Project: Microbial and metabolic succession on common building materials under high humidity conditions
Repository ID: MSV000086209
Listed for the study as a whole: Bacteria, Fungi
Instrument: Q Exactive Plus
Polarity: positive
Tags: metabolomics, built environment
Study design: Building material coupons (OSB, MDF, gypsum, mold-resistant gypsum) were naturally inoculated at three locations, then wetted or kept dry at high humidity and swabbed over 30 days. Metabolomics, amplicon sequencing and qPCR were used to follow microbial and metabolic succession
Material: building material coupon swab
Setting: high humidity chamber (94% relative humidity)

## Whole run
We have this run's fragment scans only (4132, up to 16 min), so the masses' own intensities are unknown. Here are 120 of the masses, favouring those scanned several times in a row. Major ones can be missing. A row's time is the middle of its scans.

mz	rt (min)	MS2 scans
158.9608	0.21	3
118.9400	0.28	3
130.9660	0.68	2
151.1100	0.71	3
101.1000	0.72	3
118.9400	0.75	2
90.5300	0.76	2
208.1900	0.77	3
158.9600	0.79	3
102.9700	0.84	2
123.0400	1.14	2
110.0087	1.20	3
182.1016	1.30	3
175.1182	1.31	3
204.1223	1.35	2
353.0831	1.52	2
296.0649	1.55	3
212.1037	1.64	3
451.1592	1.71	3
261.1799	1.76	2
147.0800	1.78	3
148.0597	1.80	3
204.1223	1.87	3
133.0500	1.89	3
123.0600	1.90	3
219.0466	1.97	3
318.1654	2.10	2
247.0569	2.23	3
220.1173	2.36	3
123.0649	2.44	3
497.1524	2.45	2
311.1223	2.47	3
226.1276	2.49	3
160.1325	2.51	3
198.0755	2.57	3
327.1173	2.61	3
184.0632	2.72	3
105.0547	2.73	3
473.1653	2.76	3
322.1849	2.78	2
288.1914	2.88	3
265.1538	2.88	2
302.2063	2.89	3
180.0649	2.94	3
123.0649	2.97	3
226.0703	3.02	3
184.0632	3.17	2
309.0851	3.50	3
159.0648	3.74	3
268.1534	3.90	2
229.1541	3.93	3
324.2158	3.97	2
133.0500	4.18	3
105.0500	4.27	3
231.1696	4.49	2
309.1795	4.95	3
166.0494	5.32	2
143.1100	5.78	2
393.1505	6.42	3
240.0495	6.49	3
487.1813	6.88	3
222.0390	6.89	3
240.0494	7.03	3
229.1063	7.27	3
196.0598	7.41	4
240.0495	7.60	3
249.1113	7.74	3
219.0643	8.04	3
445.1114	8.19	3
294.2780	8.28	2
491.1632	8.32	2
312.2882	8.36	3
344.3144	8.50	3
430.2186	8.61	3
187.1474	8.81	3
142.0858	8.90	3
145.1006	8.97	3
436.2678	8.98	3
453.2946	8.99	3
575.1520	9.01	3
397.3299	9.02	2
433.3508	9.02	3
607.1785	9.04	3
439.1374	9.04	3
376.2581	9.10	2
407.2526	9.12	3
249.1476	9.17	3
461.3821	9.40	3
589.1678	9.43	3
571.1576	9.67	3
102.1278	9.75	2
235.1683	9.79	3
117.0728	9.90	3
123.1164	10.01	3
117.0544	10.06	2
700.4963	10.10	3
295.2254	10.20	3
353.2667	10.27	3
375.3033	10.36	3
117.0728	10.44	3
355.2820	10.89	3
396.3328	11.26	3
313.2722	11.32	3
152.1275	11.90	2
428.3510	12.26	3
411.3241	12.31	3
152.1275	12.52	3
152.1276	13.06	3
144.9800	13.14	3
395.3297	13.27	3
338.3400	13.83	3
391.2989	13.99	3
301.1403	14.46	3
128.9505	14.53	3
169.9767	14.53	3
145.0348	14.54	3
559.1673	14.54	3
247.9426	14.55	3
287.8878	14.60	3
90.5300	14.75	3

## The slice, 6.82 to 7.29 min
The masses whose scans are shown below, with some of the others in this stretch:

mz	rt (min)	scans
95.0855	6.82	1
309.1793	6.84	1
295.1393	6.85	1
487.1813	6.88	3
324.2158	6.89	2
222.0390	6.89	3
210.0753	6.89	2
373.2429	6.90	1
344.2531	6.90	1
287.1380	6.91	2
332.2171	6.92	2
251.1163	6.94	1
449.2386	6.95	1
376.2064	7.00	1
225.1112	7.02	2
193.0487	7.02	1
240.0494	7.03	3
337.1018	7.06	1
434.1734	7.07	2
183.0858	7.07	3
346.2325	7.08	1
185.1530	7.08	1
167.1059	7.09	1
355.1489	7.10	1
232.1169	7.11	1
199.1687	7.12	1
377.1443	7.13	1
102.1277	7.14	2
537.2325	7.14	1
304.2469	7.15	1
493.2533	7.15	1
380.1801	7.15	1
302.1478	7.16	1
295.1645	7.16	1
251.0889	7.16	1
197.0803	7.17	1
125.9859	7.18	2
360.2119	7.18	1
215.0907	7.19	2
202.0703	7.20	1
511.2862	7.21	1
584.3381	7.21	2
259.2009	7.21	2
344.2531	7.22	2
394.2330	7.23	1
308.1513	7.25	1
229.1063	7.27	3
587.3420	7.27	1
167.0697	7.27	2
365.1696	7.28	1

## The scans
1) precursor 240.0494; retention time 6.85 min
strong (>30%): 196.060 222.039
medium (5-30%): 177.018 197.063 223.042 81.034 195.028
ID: Ion formula C10H10NO6+; adduct and structure open.
Annotated peaks: 81.034: C5H5O+ | 177.018: C9H5O4+ | 195.028: C9H7O5+ | 196.060: C9H10NO4+ | 222.039: C10H8NO5+

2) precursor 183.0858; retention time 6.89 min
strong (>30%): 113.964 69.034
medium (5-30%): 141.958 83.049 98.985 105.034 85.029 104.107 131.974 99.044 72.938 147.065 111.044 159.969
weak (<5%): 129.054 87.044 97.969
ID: Ion formula C6H15O6+; adduct and structure open. Much of the strong signal is not assigned to this ion.

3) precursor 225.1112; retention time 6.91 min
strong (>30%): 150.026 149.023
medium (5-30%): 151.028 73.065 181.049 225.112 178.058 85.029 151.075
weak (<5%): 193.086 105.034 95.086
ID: Tentative composition C12H17O4+. Another ion of the same compound would help confirm this. Much of the strong signal is not assigned to this ion.

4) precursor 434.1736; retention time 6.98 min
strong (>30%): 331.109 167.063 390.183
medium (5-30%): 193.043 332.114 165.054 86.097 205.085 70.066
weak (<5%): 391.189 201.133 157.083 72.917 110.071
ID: Low-mass fragments fit 86.097 C5H12N+, 70.066 C4H8N+.

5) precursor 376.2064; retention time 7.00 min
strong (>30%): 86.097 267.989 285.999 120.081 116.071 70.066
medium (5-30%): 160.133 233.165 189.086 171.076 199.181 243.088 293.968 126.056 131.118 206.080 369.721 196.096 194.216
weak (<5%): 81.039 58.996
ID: Low-mass fragments fit 171.076 C7H11N2O3+, 160.133 C8H18NO2+, 131.118 C6H15N2O+, 126.056 C6H8NO2+, 120.081 C8H10N+, 116.071 C5H10NO2+, 86.097 C5H12N+, 70.066 C4H8N+. Possible markers: 120.081 (phenylalanine immonium), 86.097 (leucine or isoleucine immonium), 70.066 (proline immonium).

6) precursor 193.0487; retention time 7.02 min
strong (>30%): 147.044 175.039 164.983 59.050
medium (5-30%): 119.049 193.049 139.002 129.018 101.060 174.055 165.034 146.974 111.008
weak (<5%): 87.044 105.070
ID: Ion C10H9O4+, likely [M+H]+ of C10H8O4; structure open.
Annotated peaks: 105.070: C8H9+ | 111.008: C5H3O3+ | 119.049: C8H7O+ | 129.018: C5H5O4+ | 147.044: C9H7O2+ | 175.039: C10H7O3+ | 193.049: C10H9O4+ precursor

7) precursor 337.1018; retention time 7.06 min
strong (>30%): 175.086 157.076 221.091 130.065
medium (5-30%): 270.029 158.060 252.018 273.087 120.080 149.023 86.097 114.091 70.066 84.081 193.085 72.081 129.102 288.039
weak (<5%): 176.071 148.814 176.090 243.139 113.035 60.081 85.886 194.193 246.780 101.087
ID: Ion C15H17N2O7+, likely [M+H]+ of C15H16N2O7; structure open.
Annotated peaks: 60.081: C3H10N+ | 70.066: C4H8N+ | 72.081: C4H10N+ | 84.081: C5H10N+ | 86.097: C5H12N+ | 113.035: C4H5N2O2+ | 114.091: C6H12NO+ | 120.080: C8H10N+ | 130.065: C9H8N+ | 149.023: C8H5O3+ | 157.076: C10H9N2+ | 158.060: C10H8NO+ | 175.086: C10H11N2O+ | 176.071: C10H10NO2+ | 193.085: C11H13O3+ | 221.091: C11H13N2O3+ | 273.087: C14H13N2O4+

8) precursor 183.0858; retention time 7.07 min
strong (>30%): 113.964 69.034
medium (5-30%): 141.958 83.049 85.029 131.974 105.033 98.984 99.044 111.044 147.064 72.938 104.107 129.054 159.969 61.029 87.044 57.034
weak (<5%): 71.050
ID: Ion formula C6H15O6+; adduct and structure open. Much of the strong signal is not assigned to this ion.

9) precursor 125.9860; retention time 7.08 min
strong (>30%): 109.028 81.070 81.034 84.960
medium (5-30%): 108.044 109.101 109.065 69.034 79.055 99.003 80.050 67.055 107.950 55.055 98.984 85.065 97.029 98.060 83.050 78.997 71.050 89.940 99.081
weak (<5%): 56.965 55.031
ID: Unassigned.

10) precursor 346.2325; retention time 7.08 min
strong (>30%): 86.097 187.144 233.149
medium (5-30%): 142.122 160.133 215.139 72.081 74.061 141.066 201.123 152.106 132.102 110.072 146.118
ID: Ion C16H32N3O5+, likely [M+H]+ of C16H31N3O5; structure open.
Annotated peaks: 72.081: C4H10N+ | 74.061: C3H8NO+ | 86.097: C5H12N+ | 110.072: C5H8N3+ | 132.102: C6H14NO2+ | 141.066: C6H9N2O2+ | 142.122: C8H16NO+ | 146.118: C7H16NO2+ | 152.106: C9H14NO+ | 160.133: C8H18NO2+ | 187.144: C9H19N2O2+ | 201.123: C9H17N2O3+ | 215.139: C10H19N2O3+ | 233.149: C10H21N2O4+
Ranked candidates for C16H31N3O5 [M+H]+: Thr-Ile-Ile, CCC(C)C(NC(=O)C(NC(=O)C(N)C(C)O)C(C)CC)C(=O)O 0.13 | Thr-Ile-Leu, CCC(C)C(NC(=O)C(N)C(C)O)C(=O)NC(CC(C)C)C(=O)O 0.07 | Thr-Leu-Ile, CCC(C)C(NC(=O)C(CC(C)C)NC(=O)C(N)C(C)O)C(=O)O 0.05 | not listed 0.75

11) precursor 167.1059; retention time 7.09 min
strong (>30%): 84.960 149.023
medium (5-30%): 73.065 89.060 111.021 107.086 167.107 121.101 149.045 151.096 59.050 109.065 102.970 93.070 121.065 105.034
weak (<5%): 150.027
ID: Ion C10H15O2+, likely [M+H]+ of C10H14O2; structure open. Much of the strong signal is not assigned to this ion.

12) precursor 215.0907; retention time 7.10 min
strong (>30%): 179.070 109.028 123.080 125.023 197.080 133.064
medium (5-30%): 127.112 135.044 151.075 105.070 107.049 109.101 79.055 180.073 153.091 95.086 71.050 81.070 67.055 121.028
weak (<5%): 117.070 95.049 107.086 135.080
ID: Ion C10H15O5+, likely [M+H]+ of C10H14O5; structure open.
Annotated peaks: 67.055: C5H7+ | 71.050: C4H7O+ | 79.055: C6H7+ | 81.070: C6H9+ | 95.049: C6H7O+ | 95.086: C7H11+ | 105.070: C8H9+ | 107.049: C7H7O+ | 107.086: C8H11+ | 109.028: C6H5O2+ | 109.101: C8H13+ | 117.070: C9H9+ | 121.028: C7H5O2+ | 123.080: C8H11O+ | 125.023: C6H5O3+ | 127.112: C8H15O+ | 133.064: C9H9O+ | 135.044: C8H7O2+ | 135.080: C9H11O+ | 151.075: C9H11O2+ | 153.091: C9H13O2+ | 179.070: C10H11O3+ | 197.080: C10H13O4+

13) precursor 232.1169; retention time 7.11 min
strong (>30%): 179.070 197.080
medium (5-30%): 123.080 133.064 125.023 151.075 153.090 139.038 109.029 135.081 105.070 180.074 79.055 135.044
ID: Comes out with scan 12, and together they fit one molecule, C10H14O5, as [M+H]+ there and [M+NH4]+ here. That would make the ion C10H18NO5+.
Annotated peaks: 79.055: C6H7+ | 105.070: C8H9+ | 109.029: C6H5O2+ | 123.080: C8H11O+ | 125.023: C6H5O3+ | 133.064: C9H9O+ | 135.044: C8H7O2+ | 135.081: C9H11O+ | 139.038: C7H7O3+ | 151.075: C9H11O2+ | 153.090: C9H13O2+ | 179.070: C10H11O3+ | 197.080: C10H13O4+

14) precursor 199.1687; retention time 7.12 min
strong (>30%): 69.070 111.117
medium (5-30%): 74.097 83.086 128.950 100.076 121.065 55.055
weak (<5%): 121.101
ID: Ion C12H23O2+, likely [M+H]+ of C12H22O2; structure open.
Annotated peaks: 55.055: C4H7+ | 69.070: C5H9+ | 83.086: C6H11+ | 111.117: C8H15+ | 121.101: C9H13+

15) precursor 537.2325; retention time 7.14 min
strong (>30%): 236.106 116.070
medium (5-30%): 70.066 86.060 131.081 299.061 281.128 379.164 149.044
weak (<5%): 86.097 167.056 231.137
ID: Low-mass fragments fit 131.081 C5H11N2O2+, 116.070 C5H10NO2+, 86.060 C4H8NO+, 70.066 C4H8N+. Possible markers: 70.066 (proline immonium).

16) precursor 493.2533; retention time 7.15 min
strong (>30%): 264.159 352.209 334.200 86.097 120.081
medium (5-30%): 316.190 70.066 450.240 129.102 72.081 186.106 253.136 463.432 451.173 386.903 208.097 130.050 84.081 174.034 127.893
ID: Low-mass fragments fit 130.050 C5H8NO3+, 129.102 C6H13N2O+, 120.081 C8H10N+, 86.097 C5H12N+, 84.081 C5H10N+, 72.081 C4H10N+, 70.066 C4H8N+. Possible markers: 120.081 (phenylalanine immonium), 86.097 (leucine or isoleucine immonium), 70.066 (proline immonium). Candidate ion formulas, none certain: C25H37N2O8+ 0.15.

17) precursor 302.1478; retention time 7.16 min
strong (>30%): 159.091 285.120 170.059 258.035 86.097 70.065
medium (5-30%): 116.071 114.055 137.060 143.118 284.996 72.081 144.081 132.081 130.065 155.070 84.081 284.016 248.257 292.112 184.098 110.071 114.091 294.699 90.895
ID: Likely trp-pro, NC(Cc1c[nH]c2ccccc12)C(=O)N1CCCC1C(=O)O or a close isomer (C16H19N3O3, [M+H]+). Class: Carboxylic acids and derivatives.
Annotated peaks: 70.065: C4H8N+ | 72.081: C4H10N+ | 84.081: C5H10N+ | 86.097: C5H12N+ | 110.071: C5H8N3+ | 114.055: C5H8NO2+ | 114.091: C6H12NO+ | 116.071: C5H10NO2+ | 130.065: C9H8N+ | 132.081: C9H10N+ | 137.060: C8H9O2+ | 143.118: C7H15N2O+ | 144.081: C10H10N+ | 155.070: C8H11O3+ | 159.091: C10H11N2+ | 170.059: C11H8NO+ | 184.098: C9H14NO3+

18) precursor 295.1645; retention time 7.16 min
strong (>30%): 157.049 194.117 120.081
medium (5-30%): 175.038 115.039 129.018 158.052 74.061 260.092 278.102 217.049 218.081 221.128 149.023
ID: Low-mass fragments fit 120.081 C8H10N+, 115.039 C5H7O3+, 74.061 C3H8NO+. Possible markers: 120.081 (phenylalanine immonium). Candidate ion formulas, none certain: C15H23N2O4+ 0.16.

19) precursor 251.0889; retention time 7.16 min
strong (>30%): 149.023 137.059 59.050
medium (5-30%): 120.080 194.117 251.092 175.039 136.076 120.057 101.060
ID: Low-mass fragments fit 120.080 C8H10N+, 101.060 C5H9O2+, 59.050 C3H7O+. Possible markers: 120.080 (phenylalanine immonium).

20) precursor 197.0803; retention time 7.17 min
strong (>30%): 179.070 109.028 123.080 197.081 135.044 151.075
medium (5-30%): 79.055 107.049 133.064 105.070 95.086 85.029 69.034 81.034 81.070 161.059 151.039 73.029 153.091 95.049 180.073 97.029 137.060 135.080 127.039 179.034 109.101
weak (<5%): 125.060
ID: Appears at about the same time as scan 12, and together they fit one molecule, C10H14O5, as [M+H]+ there and [M+H-H2O]+ here. The ion is then C10H13O4+.
Annotated peaks: 69.034: C4H5O+ | 73.029: C3H5O2+ | 79.055: C6H7+ | 81.034: C5H5O+ | 81.070: C6H9+ | 85.029: C4H5O2+ | 95.049: C6H7O+ | 95.086: C7H11+ | 97.029: C5H5O2+ | 105.070: C8H9+ | 107.049: C7H7O+ | 109.028: C6H5O2+ | 109.101: C8H13+ | 123.080: C8H11O+ | 125.060: C7H9O2+ | 127.039: C6H7O3+ | 133.064: C9H9O+ | 135.044: C8H7O2+ | 135.080: C9H11O+ | 137.060: C8H9O2+ | 151.039: C8H7O3+ | 151.075: C9H11O2+ | 153.091: C9H13O2+ | 161.059: C10H9O2+ | 179.070: C10H11O3+ | 197.081: C10H13O4+ precursor

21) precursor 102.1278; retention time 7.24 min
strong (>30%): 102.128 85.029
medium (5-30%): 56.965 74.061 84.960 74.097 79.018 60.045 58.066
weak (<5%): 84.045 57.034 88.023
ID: Ion C6H16N+, likely [M+H]+ of C6H15N; structure open.

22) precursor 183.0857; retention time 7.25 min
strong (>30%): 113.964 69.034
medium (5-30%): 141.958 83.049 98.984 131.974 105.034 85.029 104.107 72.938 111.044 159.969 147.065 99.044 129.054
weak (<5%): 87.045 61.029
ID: Ion formula C6H15O6+; adduct and structure open. Much of the strong signal is not assigned to this ion.

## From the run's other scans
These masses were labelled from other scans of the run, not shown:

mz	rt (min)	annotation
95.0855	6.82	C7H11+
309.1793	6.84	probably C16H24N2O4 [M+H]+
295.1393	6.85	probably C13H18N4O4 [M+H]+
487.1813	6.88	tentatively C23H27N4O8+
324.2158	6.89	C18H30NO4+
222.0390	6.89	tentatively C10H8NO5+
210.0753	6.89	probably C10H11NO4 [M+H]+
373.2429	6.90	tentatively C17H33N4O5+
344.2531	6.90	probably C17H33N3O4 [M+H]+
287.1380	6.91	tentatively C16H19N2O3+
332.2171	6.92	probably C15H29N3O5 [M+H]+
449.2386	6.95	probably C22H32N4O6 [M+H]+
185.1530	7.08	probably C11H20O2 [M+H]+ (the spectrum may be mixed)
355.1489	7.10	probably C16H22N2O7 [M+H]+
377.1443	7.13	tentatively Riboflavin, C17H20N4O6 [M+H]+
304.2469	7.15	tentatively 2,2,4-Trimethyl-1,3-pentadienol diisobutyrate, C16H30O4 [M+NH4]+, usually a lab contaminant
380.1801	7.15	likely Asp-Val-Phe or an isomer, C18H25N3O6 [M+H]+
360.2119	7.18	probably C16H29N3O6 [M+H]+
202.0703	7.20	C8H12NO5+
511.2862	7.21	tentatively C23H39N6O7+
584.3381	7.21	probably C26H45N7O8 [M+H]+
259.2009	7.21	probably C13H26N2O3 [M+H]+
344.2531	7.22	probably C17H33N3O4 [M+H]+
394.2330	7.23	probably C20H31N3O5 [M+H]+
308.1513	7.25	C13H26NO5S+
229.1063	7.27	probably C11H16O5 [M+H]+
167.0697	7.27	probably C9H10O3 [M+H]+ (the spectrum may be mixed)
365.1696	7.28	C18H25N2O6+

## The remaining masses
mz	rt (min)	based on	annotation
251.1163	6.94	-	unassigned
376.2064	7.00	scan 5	unassigned
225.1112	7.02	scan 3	tentatively C12H17O4+ (the spectrum may be mixed)
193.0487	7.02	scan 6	probably C10H8O4 [M+H]+
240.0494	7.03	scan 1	C10H10NO6+
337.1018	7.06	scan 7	probably C15H16N2O7 [M+H]+
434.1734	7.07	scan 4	unassigned
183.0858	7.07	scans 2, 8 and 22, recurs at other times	probably C6H15O6+ (the spectrum may be mixed) (perhaps background, or a peak's tail)
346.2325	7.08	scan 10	probably C16H31N3O5 [M+H]+
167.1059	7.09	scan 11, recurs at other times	probably C10H14O2 [M+H]+ (the spectrum may be mixed) (perhaps background, or a peak's tail)
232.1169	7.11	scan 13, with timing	probably [M+NH4]+ of the molecule that gives 215.0907 (C10H14O5)
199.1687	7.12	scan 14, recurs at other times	probably C12H22O2 [M+H]+ (perhaps background, or a peak's tail)
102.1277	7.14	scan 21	probably C6H15N [M+H]+
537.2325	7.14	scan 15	unassigned
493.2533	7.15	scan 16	unassigned
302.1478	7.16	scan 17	likely trp-pro or an isomer, C16H19N3O3 [M+H]+
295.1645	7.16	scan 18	unassigned
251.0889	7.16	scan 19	unassigned
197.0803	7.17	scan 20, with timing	probably [M+H-H2O]+ of the molecule that gives 215.0907 (C10H14O5)
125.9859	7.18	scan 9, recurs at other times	unassigned (perhaps background, or a peak's tail)
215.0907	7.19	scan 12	probably C10H14O5 [M+H]+
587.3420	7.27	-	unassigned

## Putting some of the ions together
- At 7.19 min, 3 masses probably come from one molecule, C10H14O5: 215.0907 [M+H]+, 232.1169 [M+NH4]+ and 197.0803 [M+H-H2O]+.